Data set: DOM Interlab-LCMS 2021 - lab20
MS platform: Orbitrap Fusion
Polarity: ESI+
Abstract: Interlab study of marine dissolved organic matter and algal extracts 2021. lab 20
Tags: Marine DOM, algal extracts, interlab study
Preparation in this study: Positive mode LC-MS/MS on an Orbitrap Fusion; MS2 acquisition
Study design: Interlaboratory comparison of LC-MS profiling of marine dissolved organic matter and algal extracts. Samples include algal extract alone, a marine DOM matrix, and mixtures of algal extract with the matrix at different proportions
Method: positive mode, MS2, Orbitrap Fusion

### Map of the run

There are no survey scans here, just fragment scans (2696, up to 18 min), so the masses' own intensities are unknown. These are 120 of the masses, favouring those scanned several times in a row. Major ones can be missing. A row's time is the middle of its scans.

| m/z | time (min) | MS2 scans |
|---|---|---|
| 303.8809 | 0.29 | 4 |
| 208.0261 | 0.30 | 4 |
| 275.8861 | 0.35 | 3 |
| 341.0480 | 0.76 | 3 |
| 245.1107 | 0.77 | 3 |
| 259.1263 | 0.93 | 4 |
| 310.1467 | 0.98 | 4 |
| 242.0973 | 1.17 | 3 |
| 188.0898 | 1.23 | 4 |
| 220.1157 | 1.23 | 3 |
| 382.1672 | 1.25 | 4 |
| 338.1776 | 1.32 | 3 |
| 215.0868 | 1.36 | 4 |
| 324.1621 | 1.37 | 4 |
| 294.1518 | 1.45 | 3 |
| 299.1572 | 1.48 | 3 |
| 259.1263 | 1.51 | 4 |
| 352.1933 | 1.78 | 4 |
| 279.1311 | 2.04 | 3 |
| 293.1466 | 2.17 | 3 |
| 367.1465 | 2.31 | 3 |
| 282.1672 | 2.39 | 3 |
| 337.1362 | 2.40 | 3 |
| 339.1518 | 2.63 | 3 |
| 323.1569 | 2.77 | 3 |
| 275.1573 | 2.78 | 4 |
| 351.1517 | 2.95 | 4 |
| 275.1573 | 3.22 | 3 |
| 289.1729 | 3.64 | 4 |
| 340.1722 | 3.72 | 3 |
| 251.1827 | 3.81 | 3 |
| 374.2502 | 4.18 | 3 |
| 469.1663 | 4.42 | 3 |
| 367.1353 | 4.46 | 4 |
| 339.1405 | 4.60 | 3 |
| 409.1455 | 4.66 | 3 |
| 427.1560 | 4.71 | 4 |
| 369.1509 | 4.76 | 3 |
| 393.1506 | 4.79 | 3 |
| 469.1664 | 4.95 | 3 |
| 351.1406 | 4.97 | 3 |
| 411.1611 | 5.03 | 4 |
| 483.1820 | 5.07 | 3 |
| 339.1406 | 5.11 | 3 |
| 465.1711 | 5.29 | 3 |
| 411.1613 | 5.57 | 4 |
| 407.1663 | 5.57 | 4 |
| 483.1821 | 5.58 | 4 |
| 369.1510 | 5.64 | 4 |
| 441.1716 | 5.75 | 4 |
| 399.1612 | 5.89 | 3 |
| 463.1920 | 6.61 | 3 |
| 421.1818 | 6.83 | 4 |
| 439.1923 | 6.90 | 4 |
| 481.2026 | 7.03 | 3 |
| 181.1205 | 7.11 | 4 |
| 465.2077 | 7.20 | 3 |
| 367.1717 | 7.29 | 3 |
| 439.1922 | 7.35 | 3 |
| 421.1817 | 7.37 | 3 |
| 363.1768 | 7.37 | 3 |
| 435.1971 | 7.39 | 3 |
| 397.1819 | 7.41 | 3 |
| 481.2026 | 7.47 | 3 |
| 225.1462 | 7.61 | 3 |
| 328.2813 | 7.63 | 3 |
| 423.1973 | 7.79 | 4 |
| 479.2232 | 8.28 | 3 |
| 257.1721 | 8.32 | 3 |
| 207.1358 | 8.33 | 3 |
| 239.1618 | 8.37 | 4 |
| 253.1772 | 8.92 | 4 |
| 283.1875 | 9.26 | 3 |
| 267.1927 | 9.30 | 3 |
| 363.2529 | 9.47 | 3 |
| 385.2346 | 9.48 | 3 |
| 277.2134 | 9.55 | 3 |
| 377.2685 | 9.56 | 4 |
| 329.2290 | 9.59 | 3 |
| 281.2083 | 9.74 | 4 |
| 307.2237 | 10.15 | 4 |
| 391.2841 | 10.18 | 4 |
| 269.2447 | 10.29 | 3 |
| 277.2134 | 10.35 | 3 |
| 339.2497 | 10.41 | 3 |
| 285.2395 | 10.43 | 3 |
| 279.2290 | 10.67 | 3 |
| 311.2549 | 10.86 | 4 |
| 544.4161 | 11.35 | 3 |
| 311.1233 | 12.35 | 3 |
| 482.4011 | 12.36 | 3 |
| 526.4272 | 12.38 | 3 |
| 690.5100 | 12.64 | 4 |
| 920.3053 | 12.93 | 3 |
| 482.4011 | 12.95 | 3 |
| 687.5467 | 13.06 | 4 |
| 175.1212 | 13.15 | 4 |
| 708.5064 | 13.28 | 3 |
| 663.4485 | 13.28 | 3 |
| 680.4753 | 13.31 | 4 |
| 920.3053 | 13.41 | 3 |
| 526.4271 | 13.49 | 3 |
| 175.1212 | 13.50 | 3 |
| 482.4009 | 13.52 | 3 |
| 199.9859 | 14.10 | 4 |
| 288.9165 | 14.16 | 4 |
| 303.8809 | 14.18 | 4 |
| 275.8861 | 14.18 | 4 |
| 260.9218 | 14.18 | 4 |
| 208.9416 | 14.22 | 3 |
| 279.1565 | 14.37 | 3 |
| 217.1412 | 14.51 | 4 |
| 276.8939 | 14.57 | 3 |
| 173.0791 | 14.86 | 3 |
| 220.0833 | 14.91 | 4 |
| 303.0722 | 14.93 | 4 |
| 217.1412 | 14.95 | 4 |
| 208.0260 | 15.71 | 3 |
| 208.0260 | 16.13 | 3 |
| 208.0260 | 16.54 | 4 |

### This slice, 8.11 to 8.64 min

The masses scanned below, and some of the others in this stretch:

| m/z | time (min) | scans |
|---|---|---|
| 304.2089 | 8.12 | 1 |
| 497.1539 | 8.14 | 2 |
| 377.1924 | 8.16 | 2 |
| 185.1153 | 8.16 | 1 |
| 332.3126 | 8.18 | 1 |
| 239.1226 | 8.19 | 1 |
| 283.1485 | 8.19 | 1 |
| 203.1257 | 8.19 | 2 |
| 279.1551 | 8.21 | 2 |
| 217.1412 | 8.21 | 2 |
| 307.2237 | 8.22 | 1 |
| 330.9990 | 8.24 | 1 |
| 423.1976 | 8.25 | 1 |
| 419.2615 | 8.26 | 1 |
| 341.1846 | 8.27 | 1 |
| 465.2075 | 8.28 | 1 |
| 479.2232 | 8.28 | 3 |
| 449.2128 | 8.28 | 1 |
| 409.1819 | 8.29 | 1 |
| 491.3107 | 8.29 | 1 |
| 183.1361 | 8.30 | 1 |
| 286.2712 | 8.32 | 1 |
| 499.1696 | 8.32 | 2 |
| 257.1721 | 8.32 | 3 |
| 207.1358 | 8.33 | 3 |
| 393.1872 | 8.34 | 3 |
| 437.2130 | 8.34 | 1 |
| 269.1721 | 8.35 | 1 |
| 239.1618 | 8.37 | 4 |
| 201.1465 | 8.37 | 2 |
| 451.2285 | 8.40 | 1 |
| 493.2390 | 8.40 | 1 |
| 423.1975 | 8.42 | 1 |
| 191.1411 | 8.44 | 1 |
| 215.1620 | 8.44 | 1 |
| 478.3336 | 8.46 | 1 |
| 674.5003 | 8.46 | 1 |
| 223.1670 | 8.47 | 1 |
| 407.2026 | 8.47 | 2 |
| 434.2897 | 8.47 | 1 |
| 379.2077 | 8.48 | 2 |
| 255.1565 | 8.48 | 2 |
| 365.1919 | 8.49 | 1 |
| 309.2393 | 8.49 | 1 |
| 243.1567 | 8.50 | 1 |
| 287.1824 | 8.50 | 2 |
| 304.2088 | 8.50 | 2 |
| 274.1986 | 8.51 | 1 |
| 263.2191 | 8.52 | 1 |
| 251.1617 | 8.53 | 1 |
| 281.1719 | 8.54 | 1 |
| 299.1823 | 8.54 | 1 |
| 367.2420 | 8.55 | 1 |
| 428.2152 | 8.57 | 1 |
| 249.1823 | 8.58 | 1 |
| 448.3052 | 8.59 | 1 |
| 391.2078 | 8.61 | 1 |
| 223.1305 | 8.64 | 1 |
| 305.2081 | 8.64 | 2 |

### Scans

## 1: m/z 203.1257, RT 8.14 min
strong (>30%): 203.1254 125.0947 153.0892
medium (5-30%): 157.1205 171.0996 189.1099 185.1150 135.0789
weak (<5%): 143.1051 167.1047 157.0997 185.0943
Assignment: Composition C10H19O4+; not identified further. Possibly formed in the source. Confidence 1.00.
Annotated peaks:
- 125.0947 C8H13O+ (C2H6O3 lost)
- 135.0789 C9H11O+
- 153.0892 C9H13O2+
- 157.1205 C9H17O2+ (CH2O2 lost)
- 171.0996 C9H15O3+ (CH4O lost)
- 185.1150 C10H17O3+ (H2O lost)
- 189.1099 C9H17O4+ (CH2 lost)
- 203.1254 C10H19O4+ precursor

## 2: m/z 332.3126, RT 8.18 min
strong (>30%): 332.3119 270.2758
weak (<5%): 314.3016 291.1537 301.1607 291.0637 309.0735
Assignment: Likely formula C19H41NO3 ([M+H]+, ion C19H42NO3+). Confidence 0.82.
Possible structures for C19H41NO3 [M+H]+ (probability):
- CCCCCCCCCCCCCN(CCO)CCOCCO (in silico), p=0.16
- other, p=0.84
Annotated peaks:
- 270.2758 C17H36NO+ (C2H6O2 lost)
- 314.3016 C19H40NO2+ (H2O lost)
- 332.3119 C19H42NO3+ precursor

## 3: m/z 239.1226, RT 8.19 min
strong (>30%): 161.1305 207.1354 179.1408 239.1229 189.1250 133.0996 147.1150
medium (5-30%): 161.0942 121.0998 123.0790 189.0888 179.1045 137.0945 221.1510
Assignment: Composition C11H20NaO4+; not identified further. This ion alone may not settle the call.

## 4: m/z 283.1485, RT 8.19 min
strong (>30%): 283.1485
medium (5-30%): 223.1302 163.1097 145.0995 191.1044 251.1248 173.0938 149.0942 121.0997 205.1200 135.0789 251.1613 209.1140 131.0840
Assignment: Composition C13H24NaO5+; not identified further. This ion alone may not settle the call. Confidence 0.97.
Annotated peaks:
- 121.0997 C9H13+
- 131.0840 C10H11+
- 135.0789 C9H11O+
- 145.0995 C11H13+
- 149.0942 C10H13O+
- 163.1097 C11H15O+
- 173.0938 C12H13O+
- 191.1044 C12H15O2+
- 205.1200 C13H17O2+
- 209.1140 C12H17O3+
- 223.1302 C13H19O3+
- 283.1485 C13H24NaO5+ precursor

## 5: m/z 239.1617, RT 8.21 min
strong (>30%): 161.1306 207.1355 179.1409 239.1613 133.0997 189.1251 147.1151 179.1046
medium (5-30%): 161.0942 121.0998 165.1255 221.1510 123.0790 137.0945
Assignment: Composition C14H23O3+; not identified further. Confidence 1.00.
Annotated peaks:
- 121.0998 C9H13+
- 123.0790 C8H11O+
- 133.0997 C10H13+
- 137.0945 C9H13O+
- 147.1151 C11H15+ (C3H8O3 lost)
- 161.0942 C11H13O+
- 161.1306 C12H17+ (C2H6O3 lost)
- 165.1255 C11H17O+ (C3H6O2 lost)
- 179.1046 C11H15O2+ (C3H8O lost)
- 179.1409 C12H19O+ (C2H4O2 lost)
- 189.1251 C13H17O+
- 207.1355 C13H19O2+ (CH4O lost)
- 221.1510 C14H21O2+ (H2O lost)
- 239.1613 C14H23O3+ precursor

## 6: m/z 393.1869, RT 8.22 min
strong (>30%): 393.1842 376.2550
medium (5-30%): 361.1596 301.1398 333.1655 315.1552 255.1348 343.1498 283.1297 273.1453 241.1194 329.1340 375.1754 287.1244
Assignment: Composition C21H29O7+; not identified further. Confidence 0.95.
Annotated peaks:
- 241.1194 C16H17O2+
- 255.1348 C17H19O2+
- 273.1453 C17H21O3+
- 283.1297 C18H19O3+
- 287.1244 C17H19O4+
- 301.1398 C18H21O4+ (C3H8O3 lost)
- 315.1552 C19H23O4+ (C2H6O3 lost)
- 329.1340 C19H21O5+
- 333.1655 C19H25O5+ (C2H4O2 lost)
- 343.1498 C20H23O5+
- 361.1596 C20H25O6+ (CH4O lost)
- 375.1754 C21H27O6+ (H2O lost)
- 393.1842 C21H29O7+ precursor

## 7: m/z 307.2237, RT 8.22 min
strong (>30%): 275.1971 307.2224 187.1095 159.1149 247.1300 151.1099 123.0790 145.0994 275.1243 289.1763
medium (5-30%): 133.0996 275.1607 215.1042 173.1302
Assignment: Composition C19H31O3+; not identified further. Confidence 0.99.
Annotated peaks:
- 123.0790 C8H11O+
- 133.0996 C10H13+
- 145.0994 C11H13+
- 151.1099 C10H15O+
- 159.1149 C12H15+
- 173.1302 C13H17+
- 275.1971 C18H27O2+ (CH4O lost)
- 307.2224 C19H31O3+ precursor

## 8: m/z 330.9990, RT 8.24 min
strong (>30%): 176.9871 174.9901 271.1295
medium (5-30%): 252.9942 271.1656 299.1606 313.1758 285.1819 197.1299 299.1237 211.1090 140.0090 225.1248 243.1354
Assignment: Formula: undetermined. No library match.

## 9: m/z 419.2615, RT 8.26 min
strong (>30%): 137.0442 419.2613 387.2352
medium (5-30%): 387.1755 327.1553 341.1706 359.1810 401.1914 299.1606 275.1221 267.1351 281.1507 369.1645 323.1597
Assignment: Ion formula probably C22H35N4O4+. Confidence 0.64.
Annotated peaks:
- 137.0442 C5H5N4O+
- 281.1507 C19H21O2+
- 299.1606 C19H23O3+
- 387.2352 C21H31N4O3+ (CH4O lost)
- 419.2613 C22H35N4O4+ precursor

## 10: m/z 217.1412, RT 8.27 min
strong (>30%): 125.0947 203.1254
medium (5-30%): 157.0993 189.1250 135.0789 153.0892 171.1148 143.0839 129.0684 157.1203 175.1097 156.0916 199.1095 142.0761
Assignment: Likely formula C11H20O4 ([M+H]+, ion C11H21O4+). Confidence 0.75.
Possible structures for C11H20O4 [M+H]+ (probability):
- Dimethyl azelate, COC(=O)CCCCCCCC(=O)OC, p=0.17
- 10-Methoxy-10-oxodecanoic acid, COC(=O)CCCCCCCCC(=O)O, p=0.05
- Undecanedioic acid, O=C(O)CCCCCCCCCC(=O)O, p=0.05
- other, p=0.73
Annotated peaks:
- 125.0947 C8H13O+ (C3H8O3 lost)
- 129.0684 C10H9+
- 135.0789 C9H11O+
- 153.0892 C9H13O2+
- 157.1203 C9H17O2+ (C2H4O2 lost)
- 203.1254 C10H19O4+ (CH2 lost)

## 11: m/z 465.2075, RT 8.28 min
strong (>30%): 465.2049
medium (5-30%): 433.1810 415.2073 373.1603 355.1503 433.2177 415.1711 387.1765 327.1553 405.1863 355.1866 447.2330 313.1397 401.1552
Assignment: Likely formula C24H32O9 ([M+H]+, ion C24H33O9+). Confidence 0.86.
Annotated peaks:
- 313.1397 C19H21O4+
- 327.1553 C20H23O4+
- 355.1503 C21H23O5+
- 355.1866 C22H27O4+
- 373.1603 C21H25O6+ (C3H8O3 lost)
- 387.1765 C22H27O6+ (C2H6O3 lost)
- 401.1552 C22H25O7+
- 405.1863 C22H29O7+ (C2H4O2 lost)
- 415.1711 C23H27O7+
- 433.1810 C23H29O8+ (CH4O lost)
- 465.2049 C24H33O9+ precursor

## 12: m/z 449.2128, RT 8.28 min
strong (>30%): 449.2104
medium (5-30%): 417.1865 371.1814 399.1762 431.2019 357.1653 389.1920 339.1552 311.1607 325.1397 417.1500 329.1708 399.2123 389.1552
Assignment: Likely formula C24H32O8 ([M+H]+, ion C24H33O8+). Confidence 0.87.
Annotated peaks:
- 311.1607 C20H23O3+
- 329.1708 C20H25O4+
- 339.1552 C21H23O4+
- 357.1653 C21H25O5+ (C3H8O3 lost)
- 371.1814 C22H27O5+ (C2H6O3 lost)
- 389.1552 C21H25O7+ (C3H8O lost)
- 389.1920 C22H29O6+ (C2H4O2 lost)
- 399.1762 C23H27O6+
- 417.1865 C23H29O7+ (CH4O lost)
- 431.2019 C24H31O7+ (H2O lost)
- 449.2104 C24H33O8+ precursor

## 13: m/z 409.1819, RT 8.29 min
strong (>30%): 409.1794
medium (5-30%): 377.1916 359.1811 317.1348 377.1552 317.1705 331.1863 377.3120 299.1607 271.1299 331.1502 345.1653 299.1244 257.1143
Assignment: Likely formula C21H28O8 ([M+H]+, ion C21H29O8+). Confidence 0.85.
Annotated peaks:
- 257.1143 C16H17O3+
- 271.1299 C17H19O3+
- 299.1244 C18H19O4+
- 299.1607 C19H23O3+
- 317.1348 C18H21O5+ (C3H8O3 lost)
- 317.1705 C19H25O4+ (C2H4O4 lost)
- 331.1502 C19H23O5+ (C2H6O3 lost)
- 331.1863 C20H27O4+ (CH2O4 lost)
- 345.1653 C20H25O5+ (CH2O2 + H2O lost)
- 377.1552 C20H25O7+ (CH4O lost)
- 409.1794 C21H29O8+ precursor

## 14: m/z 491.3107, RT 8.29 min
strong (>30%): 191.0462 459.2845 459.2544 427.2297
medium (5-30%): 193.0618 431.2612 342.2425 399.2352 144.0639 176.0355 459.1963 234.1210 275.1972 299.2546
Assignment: Ion formula probably C32H43O4+. Confidence 0.56.
Annotated peaks:
- 193.0618 C14H9O+
- 275.1972 C18H27O2+
- 299.2546 C18H35O3+
- 459.2845 C31H39O3+ (CH4O lost)

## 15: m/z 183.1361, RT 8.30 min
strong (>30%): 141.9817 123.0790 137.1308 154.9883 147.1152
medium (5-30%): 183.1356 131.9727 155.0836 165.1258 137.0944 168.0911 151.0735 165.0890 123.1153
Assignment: Composition C11H19O2+; not identified further. Confidence 1.00.
Annotated peaks:
- 123.0790 C8H11O+ (C3H8O lost)
- 123.1153 C9H15+ (C2H4O2 lost)
- 137.0944 C9H13O+ (C2H6O lost)
- 137.1308 C10H17+ (CH2O2 lost)
- 147.1152 C11H15+ (2 H2O lost)
- 165.1258 C11H17O+ (H2O lost)
- 183.1356 C11H19O2+ precursor

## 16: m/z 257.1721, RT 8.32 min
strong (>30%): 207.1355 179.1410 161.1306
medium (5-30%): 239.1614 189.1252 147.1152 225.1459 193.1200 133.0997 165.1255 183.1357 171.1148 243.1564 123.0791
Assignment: Composition C14H25O4+; not identified further. Confidence 1.00.
Annotated peaks:
- 123.0791 C8H11O+
- 133.0997 C10H13+
- 147.1152 C11H15+
- 161.1306 C12H17+
- 165.1255 C11H17O+ (C3H8O3 lost)
- 171.1148 C13H15+
- 179.1410 C12H19O+ (C2H6O3 lost)
- 183.1357 C11H19O2+ (C3H6O2 lost)
- 189.1252 C13H17O+
- 193.1200 C12H17O2+
- 207.1355 C13H19O2+
- 225.1459 C13H21O3+ (CH4O lost)
- 239.1614 C14H23O3+ (H2O lost)
- 243.1564 C13H23O4+ (CH2 lost)

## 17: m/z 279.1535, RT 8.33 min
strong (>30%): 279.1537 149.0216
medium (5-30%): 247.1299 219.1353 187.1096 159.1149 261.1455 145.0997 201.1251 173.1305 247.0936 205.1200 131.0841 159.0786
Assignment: Likely formula C14H24O4 ([M+Na]+, ion C14H24NaO4+). This ion alone may not settle the call. Confidence 0.91.
Annotated peaks:
- 131.0841 C10H11+
- 145.0997 C11H13+
- 159.0786 C11H11O+
- 159.1149 C12H15+
- 173.1305 C13H17+
- 187.1096 C13H15O+
- 201.1251 C14H17O+
- 205.1200 C13H17O2+
- 219.1353 C14H19O2+
- 279.1537 C14H24NaO4+ precursor

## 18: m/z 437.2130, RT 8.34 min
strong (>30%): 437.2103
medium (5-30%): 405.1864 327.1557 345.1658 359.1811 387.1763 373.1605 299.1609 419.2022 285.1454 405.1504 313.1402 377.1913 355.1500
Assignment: Composition C23H33O8+; not identified further. Confidence 0.98.
Annotated peaks:
- 285.1454 C18H21O3+
- 299.1609 C19H23O3+
- 327.1557 C20H23O4+
- 345.1658 C20H25O5+ (C3H8O3 lost)
- 355.1500 C21H23O5+
- 359.1811 C21H27O5+ (C2H6O3 lost)
- 373.1605 C21H25O6+
- 377.1913 C21H29O6+ (C2H4O2 lost)
- 387.1763 C22H27O6+
- 405.1864 C22H29O7+ (CH4O lost)
- 419.2022 C23H31O7+ (H2O lost)
- 437.2103 C23H33O8+ precursor

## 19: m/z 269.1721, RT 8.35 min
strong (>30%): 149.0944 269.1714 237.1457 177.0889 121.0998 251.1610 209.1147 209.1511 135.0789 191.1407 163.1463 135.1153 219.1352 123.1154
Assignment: Composition C15H25O4+; not identified further. Confidence 0.99.
Annotated peaks:
- 121.0998 C9H13+
- 123.1154 C9H15+
- 135.0789 C9H11O+
- 135.1153 C10H15+
- 149.0944 C10H13O+
- 163.1463 C12H19+
- 191.1407 C13H19O+ (C2H6O3 lost)
- 209.1147 C12H17O3+ (C3H8O lost)
- 209.1511 C13H21O2+ (C2H4O2 lost)
- 219.1352 C14H19O2+
- 237.1457 C14H21O3+ (CH4O lost)
- 251.1610 C15H23O3+ (H2O lost)
- 269.1714 C15H25O4+ precursor

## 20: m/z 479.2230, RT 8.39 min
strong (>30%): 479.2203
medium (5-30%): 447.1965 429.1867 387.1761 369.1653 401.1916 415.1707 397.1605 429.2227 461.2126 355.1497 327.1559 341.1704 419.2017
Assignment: Ion formula probably C25H35O9+. Confidence 0.83.
Annotated peaks:
- 327.1559 C20H23O4+
- 341.1704 C21H25O4+
- 369.1653 C22H25O5+
- 387.1761 C22H27O6+ (C3H8O3 lost)
- 397.1605 C23H25O6+
- 401.1916 C23H29O6+ (C2H6O3 lost)
- 415.1707 C23H27O7+
- 419.2017 C23H31O7+ (C2H4O2 lost)
- 429.1867 C24H29O7+
- 447.1965 C24H31O8+ (CH4O lost)
- 461.2126 C25H33O8+ (H2O lost)
- 479.2203 C25H35O9+ precursor

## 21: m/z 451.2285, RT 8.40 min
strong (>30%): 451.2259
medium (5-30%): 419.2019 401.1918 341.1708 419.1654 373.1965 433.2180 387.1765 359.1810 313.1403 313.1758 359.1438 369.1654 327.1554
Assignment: Ion formula probably C24H35O8+. Confidence 0.64.
Possible structures for C24H34O8 [M+H]+ (probability):
- Nigakilactone E, COC1=CC(C)C2CC3OC(=O)CC4C(C)(O)C(OC)C(OC(C)=O)C(C2(C)C1=O)C34C, p=0.20
- COC(=O)C1(C)CCCC2(COC(C)=O)C3CC4(OC)OC(=O)C=C4C(C)C3CC(O)C12, p=0.07
- other, p=0.73
Annotated peaks:
- 313.1758 C20H25O3+
- 341.1708 C21H25O4+
- 359.1810 C21H27O5+ (C3H8O3 lost)
- 369.1654 C22H25O5+
- 373.1965 C22H29O5+ (C2H6O3 lost)
- 387.1765 C22H27O6+
- 401.1918 C23H29O6+
- 419.2019 C23H31O7+ (CH4O lost)
- 433.2180 C24H33O7+ (H2O lost)
- 451.2259 C24H35O8+ precursor

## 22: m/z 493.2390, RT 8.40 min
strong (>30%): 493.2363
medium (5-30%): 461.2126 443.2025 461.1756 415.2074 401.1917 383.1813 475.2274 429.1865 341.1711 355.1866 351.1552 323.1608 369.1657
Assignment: Losses from the precursor: H2O to 475.2274, CH4O to 461.2126. Formula: undetermined. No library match.

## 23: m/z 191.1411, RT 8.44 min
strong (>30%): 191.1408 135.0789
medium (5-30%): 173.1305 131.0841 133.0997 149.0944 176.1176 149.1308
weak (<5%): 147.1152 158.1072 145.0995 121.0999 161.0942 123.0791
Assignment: Composition C13H19O+; not identified further. Confidence 1.00.
Annotated peaks:
- 121.0999 C9H13+ (C4H6O lost)
- 131.0841 C10H11+ (C3H8O lost)
- 133.0997 C10H13+ (C3H6O lost)
- 135.0789 C9H11O+ (C4H8 lost)
- 145.0995 C11H13+ (C2H6O lost)
- 147.1152 C11H15+ (C2H4O lost)
- 149.0944 C10H13O+ (C3H6 lost)
- 149.1308 C11H17+ (C2H2O lost)
- 161.0942 C11H13O+ (C2H6 lost)
- 173.1305 C13H17+ (H2O lost)
- 191.1408 C13H19O+ precursor

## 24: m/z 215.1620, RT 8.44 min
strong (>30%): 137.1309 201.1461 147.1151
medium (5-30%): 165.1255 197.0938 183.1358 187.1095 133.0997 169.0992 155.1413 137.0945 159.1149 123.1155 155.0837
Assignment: Likely formula C12H22O3 ([M+H]+, ion C12H23O3+). Confidence 0.98.
Annotated peaks:
- 123.1155 C9H15+ (C3H8O3 lost)
- 133.0997 C10H13+
- 137.0945 C9H13O+
- 137.1309 C10H17+ (C2H6O3 lost)
- 147.1151 C11H15+
- 155.1413 C10H19O+ (C2H4O2 lost)
- 165.1255 C11H17O+
- 183.1358 C11H19O2+ (CH4O lost)
- 201.1461 C11H21O3+ (CH2 lost)

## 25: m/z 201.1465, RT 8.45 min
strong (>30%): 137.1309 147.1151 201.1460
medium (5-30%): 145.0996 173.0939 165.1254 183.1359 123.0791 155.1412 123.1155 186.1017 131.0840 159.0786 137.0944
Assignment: Composition C11H21O3+; not identified further. Confidence 1.00.
Annotated peaks:
- 123.0791 C8H11O+
- 123.1155 C9H15+ (C2H6O3 lost)
- 131.0840 C10H11+
- 137.0944 C9H13O+
- 137.1309 C10H17+ (CH2O2 + H2O lost)
- 147.1151 C11H15+ (3 H2O lost)
- 155.1412 C10H19O+ (CH2O2 lost)
- 165.1254 C11H17O+ (2 H2O lost)
- 183.1359 C11H19O2+ (H2O lost)
- 201.1460 C11H21O3+ precursor

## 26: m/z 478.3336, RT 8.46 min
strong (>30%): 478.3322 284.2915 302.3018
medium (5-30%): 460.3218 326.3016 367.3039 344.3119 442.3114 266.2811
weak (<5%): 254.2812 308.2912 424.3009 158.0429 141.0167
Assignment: Likely formula C24H47NO8 ([M+H]+, ion C24H48NO8+). Confidence 0.95.
Annotated peaks:
- 141.0167 C6H5O4+
- 158.0429 C6H8NO4+
- 254.2812 C17H36N+
- 266.2811 C18H36N+
- 284.2915 C18H38NO+
- 302.3018 C18H40NO2+
- 308.2912 C20H38NO+
- 326.3016 C20H40NO2+
- 344.3119 C20H42NO3+
- 424.3009 C24H42NO5+ (3 H2O lost)
- 442.3114 C24H44NO6+ (2 H2O lost)
- 460.3218 C24H46NO7+ (H2O lost)
- 478.3322 C24H48NO8+ precursor

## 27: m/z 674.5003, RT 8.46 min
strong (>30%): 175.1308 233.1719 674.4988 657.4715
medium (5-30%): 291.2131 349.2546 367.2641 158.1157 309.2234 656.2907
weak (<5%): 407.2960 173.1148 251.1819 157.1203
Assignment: Tentatively PPG (11), CC(O)COC(C)COC(C)COC(C)COC(C)COC(C)COC(C)COC(C)COC(C)COC(C)COC(C)CO or a related isomer (C33H68O12, [M+NH4]+). Confidence 0.59.
Possible structures for C33H68O12 [M+NH4]+ (probability):
- PPG (11), CC(O)COC(C)COC(C)COC(C)COC(C)COC(C)COC(C)COC(C)COC(C)COC(C)COC(C)CO, p=0.27
- other, p=0.73
Annotated peaks:
- 157.1203 C9H17O2+
- 158.1157 C8H16NO2+
- 173.1148 C9H17O3+
- 175.1308 C9H19O3+
- 233.1719 C12H25O4+
- 251.1819 C12H27O5+
- 291.2131 C15H31O5+
- 309.2234 C15H33O6+
- 349.2546 C18H37O6+
- 367.2641 C18H39O7+
- 657.4715 C33H69O12+ (NH3 lost)
- 674.4988 C33H72NO12+ precursor

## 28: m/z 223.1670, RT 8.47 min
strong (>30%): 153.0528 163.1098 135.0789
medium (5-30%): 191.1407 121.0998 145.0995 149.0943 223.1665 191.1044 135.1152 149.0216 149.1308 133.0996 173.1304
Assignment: Composition C14H23O2+; not identified further. Confidence 0.98.
Annotated peaks:
- 121.0998 C9H13+
- 133.0996 C10H13+ (C4H10O2 lost)
- 135.0789 C9H11O+ (C5H12O lost)
- 135.1152 C10H15+ (C4H8O2 lost)
- 145.0995 C11H13+
- 149.0943 C10H13O+ (C4H10O lost)
- 149.1308 C11H17+ (C3H6O2 lost)
- 163.1098 C11H15O+ (C3H8O lost)
- 173.1304 C13H17+
- 191.1407 C13H19O+ (CH4O lost)
- 223.1665 C14H23O2+ precursor

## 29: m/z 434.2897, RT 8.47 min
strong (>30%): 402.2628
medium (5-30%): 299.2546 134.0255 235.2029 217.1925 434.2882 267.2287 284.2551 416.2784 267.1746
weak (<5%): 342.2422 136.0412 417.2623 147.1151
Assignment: Ion formula probably C22H44NO5S+. Confidence 0.62.
Annotated peaks:
- 134.0255 C4H8NO2S+
- 217.1925 C16H25+
- 235.2029 C16H27O+
- 267.2287 C17H31O2+
- 284.2551 C17H34NO2+
- 299.2546 C18H35O3+
- 342.2422 C19H36NO2S+ (C3H8O3 lost)
- 402.2628 C21H40NO4S+ (CH4O lost)
- 416.2784 C22H42NO4S+ (H2O lost)
- 434.2882 C22H44NO5S+ precursor

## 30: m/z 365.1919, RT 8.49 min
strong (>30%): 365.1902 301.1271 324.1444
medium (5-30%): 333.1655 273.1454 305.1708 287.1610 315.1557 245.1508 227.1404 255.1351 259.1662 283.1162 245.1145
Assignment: Likely formula C20H28O6 ([M+H]+, ion C20H29O6+). A better scan would help confirm this. Confidence 0.81.
Annotated peaks:
- 227.1404 C16H19O+
- 245.1145 C15H17O3+
- 245.1508 C16H21O2+
- 255.1351 C17H19O2+
- 259.1662 C17H23O2+
- 273.1454 C17H21O3+ (C3H8O3 lost)
- 287.1610 C18H23O3+ (C2H6O3 lost)
- 305.1708 C18H25O4+ (C2H4O2 lost)
- 315.1557 C19H23O4+
- 333.1655 C19H25O5+ (CH4O lost)
- 365.1902 C20H29O6+ precursor

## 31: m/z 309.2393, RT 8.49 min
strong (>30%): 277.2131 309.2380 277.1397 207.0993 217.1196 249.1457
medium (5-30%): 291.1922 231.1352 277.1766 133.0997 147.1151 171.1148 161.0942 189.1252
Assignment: Ion formula probably C19H33O3+. Confidence 0.84.
Annotated peaks:
- 133.0997 C10H13+
- 147.1151 C11H15+
- 161.0942 C11H13O+
- 277.2131 C18H29O2+ (CH4O lost)
- 309.2380 C19H33O3+ precursor

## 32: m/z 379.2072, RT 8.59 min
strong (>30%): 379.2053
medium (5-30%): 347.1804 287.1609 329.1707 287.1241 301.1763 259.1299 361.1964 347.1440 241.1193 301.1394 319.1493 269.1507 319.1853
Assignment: Likely formula C21H30O6 ([M+H]+, ion C21H31O6+). Confidence 0.85.
Annotated peaks:
- 259.1299 C16H19O3+
- 269.1507 C18H21O2+
- 287.1609 C18H23O3+ (C3H8O3 lost)
- 301.1394 C18H21O4+
- 301.1763 C19H25O3+ (C2H6O3 lost)
- 319.1493 C18H23O5+ (C3H8O lost)
- 329.1707 C20H25O4+
- 347.1804 C20H27O5+ (CH4O lost)
- 361.1964 C21H29O5+ (H2O lost)
- 379.2053 C21H31O6+ precursor

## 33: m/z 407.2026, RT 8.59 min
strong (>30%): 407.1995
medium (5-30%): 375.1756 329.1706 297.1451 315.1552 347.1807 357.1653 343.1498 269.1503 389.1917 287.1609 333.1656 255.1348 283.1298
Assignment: Likely formula C22H30O7 ([M+H]+, ion C22H31O7+). Confidence 0.96.
Annotated peaks:
- 255.1348 C17H19O2+
- 269.1503 C18H21O2+
- 287.1609 C18H23O3+
- 297.1451 C19H21O3+
- 315.1552 C19H23O4+ (C3H8O3 lost)
- 329.1706 C20H25O4+ (C2H6O3 lost)
- 333.1656 C19H25O5+ (C3H6O2 lost)
- 343.1498 C20H23O5+
- 347.1807 C20H27O5+ (C2H4O2 lost)
- 357.1653 C21H25O5+
- 375.1756 C21H27O6+ (CH4O lost)
- 389.1917 C22H29O6+ (H2O lost)
- 407.1995 C22H31O7+ precursor

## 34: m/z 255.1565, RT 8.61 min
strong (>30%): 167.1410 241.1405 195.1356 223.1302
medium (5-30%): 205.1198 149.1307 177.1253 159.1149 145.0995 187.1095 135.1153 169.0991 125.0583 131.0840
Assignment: Composition C14H23O4+; not identified further. Possibly formed in the source. Confidence 1.00.
Annotated peaks:
- 125.0583 C7H9O2+
- 131.0840 C10H11+
- 135.1153 C10H15+
- 145.0995 C11H13+
- 149.1307 C11H17+
- 159.1149 C12H15+
- 167.1410 C11H19O+ (C3H4O3 lost)
- 169.0991 C13H13+
- 177.1253 C12H17O+ (C2H6O3 lost)
- 187.1095 C13H15O+
- 195.1356 C12H19O2+ (C2H4O2 lost)
- 205.1198 C13H17O2+
- 223.1302 C13H19O3+ (CH4O lost)
- 241.1405 C13H21O4+ (CH2 lost)

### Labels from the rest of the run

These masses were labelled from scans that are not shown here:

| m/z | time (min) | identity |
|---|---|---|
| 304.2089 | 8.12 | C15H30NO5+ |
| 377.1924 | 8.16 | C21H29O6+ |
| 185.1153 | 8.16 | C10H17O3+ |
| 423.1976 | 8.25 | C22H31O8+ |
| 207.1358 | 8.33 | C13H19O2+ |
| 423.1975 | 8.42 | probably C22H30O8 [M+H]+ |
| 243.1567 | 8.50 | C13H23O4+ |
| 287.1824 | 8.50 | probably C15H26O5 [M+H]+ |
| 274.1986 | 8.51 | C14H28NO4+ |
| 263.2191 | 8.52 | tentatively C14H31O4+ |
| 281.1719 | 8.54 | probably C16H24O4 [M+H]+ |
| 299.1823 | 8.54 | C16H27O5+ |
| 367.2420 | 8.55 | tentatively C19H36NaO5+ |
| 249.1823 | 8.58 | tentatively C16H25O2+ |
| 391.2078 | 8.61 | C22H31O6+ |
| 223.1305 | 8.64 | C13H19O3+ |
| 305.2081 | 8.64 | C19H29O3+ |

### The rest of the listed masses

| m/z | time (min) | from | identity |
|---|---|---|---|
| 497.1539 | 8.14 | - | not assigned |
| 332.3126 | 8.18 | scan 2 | probably C19H41NO3 [M+H]+ |
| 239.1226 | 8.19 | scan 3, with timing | probably [M+Na]+ of the molecule that gives 217.1412 (C11H20O4) |
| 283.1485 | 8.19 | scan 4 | probably C13H24NaO5+ |
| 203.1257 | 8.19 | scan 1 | C10H19O4+ |
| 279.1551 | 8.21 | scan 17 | probably C14H24O4 [M+Na]+ |
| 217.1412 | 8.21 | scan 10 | probably C11H20O4 [M+H]+ |
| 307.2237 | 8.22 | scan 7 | C19H31O3+ |
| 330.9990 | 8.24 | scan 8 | not assigned |
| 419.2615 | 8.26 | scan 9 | tentatively C22H35N4O4+ |
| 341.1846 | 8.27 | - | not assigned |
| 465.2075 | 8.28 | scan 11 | probably C24H32O9 [M+H]+ |
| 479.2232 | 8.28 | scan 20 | tentatively C25H35O9+ |
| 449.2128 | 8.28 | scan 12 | probably C24H32O8 [M+H]+ |
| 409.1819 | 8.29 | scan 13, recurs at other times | probably C21H28O8 [M+H]+ (perhaps background, or a peak's tail) |
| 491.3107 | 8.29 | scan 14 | tentatively C32H43O4+ |
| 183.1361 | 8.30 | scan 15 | C11H19O2+ |
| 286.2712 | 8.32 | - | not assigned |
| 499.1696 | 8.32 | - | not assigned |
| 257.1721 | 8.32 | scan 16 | C14H25O4+ |
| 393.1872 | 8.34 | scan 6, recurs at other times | C21H29O7+ (perhaps background, or a peak's tail) |
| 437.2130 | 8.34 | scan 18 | C23H33O8+ |
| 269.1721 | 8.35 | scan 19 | C15H25O4+ |
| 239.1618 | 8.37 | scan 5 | C14H23O3+ |
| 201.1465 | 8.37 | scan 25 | C11H21O3+ |
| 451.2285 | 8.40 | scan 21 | tentatively C24H35O8+ |
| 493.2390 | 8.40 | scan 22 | not assigned |
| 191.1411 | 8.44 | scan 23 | C13H19O+ |
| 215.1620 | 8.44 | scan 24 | probably C12H22O3 [M+H]+ |
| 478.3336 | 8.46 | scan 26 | probably C24H47NO8 [M+H]+ |
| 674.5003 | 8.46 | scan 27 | tentatively PPG (11) or an isomer, C33H68O12 [M+NH4]+, usually a lab contaminant |
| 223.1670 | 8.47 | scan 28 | C14H23O2+ |
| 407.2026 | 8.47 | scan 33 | probably C22H30O7 [M+H]+ |
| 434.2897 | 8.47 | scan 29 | tentatively C22H44NO5S+ |
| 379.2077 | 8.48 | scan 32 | probably C21H30O6 [M+H]+ |
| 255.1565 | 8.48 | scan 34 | C14H23O4+ |
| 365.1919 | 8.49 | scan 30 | probably C20H28O6 [M+H]+ |
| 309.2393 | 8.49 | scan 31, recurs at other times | tentatively C19H33O3+ (perhaps background, or a peak's tail) |
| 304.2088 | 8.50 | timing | probably [M+NH4]+ of the molecule that gives 287.1824 (C15H26O5) |
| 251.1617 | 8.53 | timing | probably [M+H-2H2O]+ of the molecule that gives 287.1824 (C15H26O5) |
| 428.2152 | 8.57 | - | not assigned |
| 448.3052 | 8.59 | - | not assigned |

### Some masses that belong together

- At 8.21 min, 2 masses probably come from one molecule, C11H20O4: 217.1412 [M+H]+ and 239.1226 [M+Na]+.
- At 8.50 min, 3 masses probably come from one molecule, C15H26O5: 287.1824 [M+H]+, 304.2088 [M+NH4]+ and 251.1617 [M+H-2H2O]+.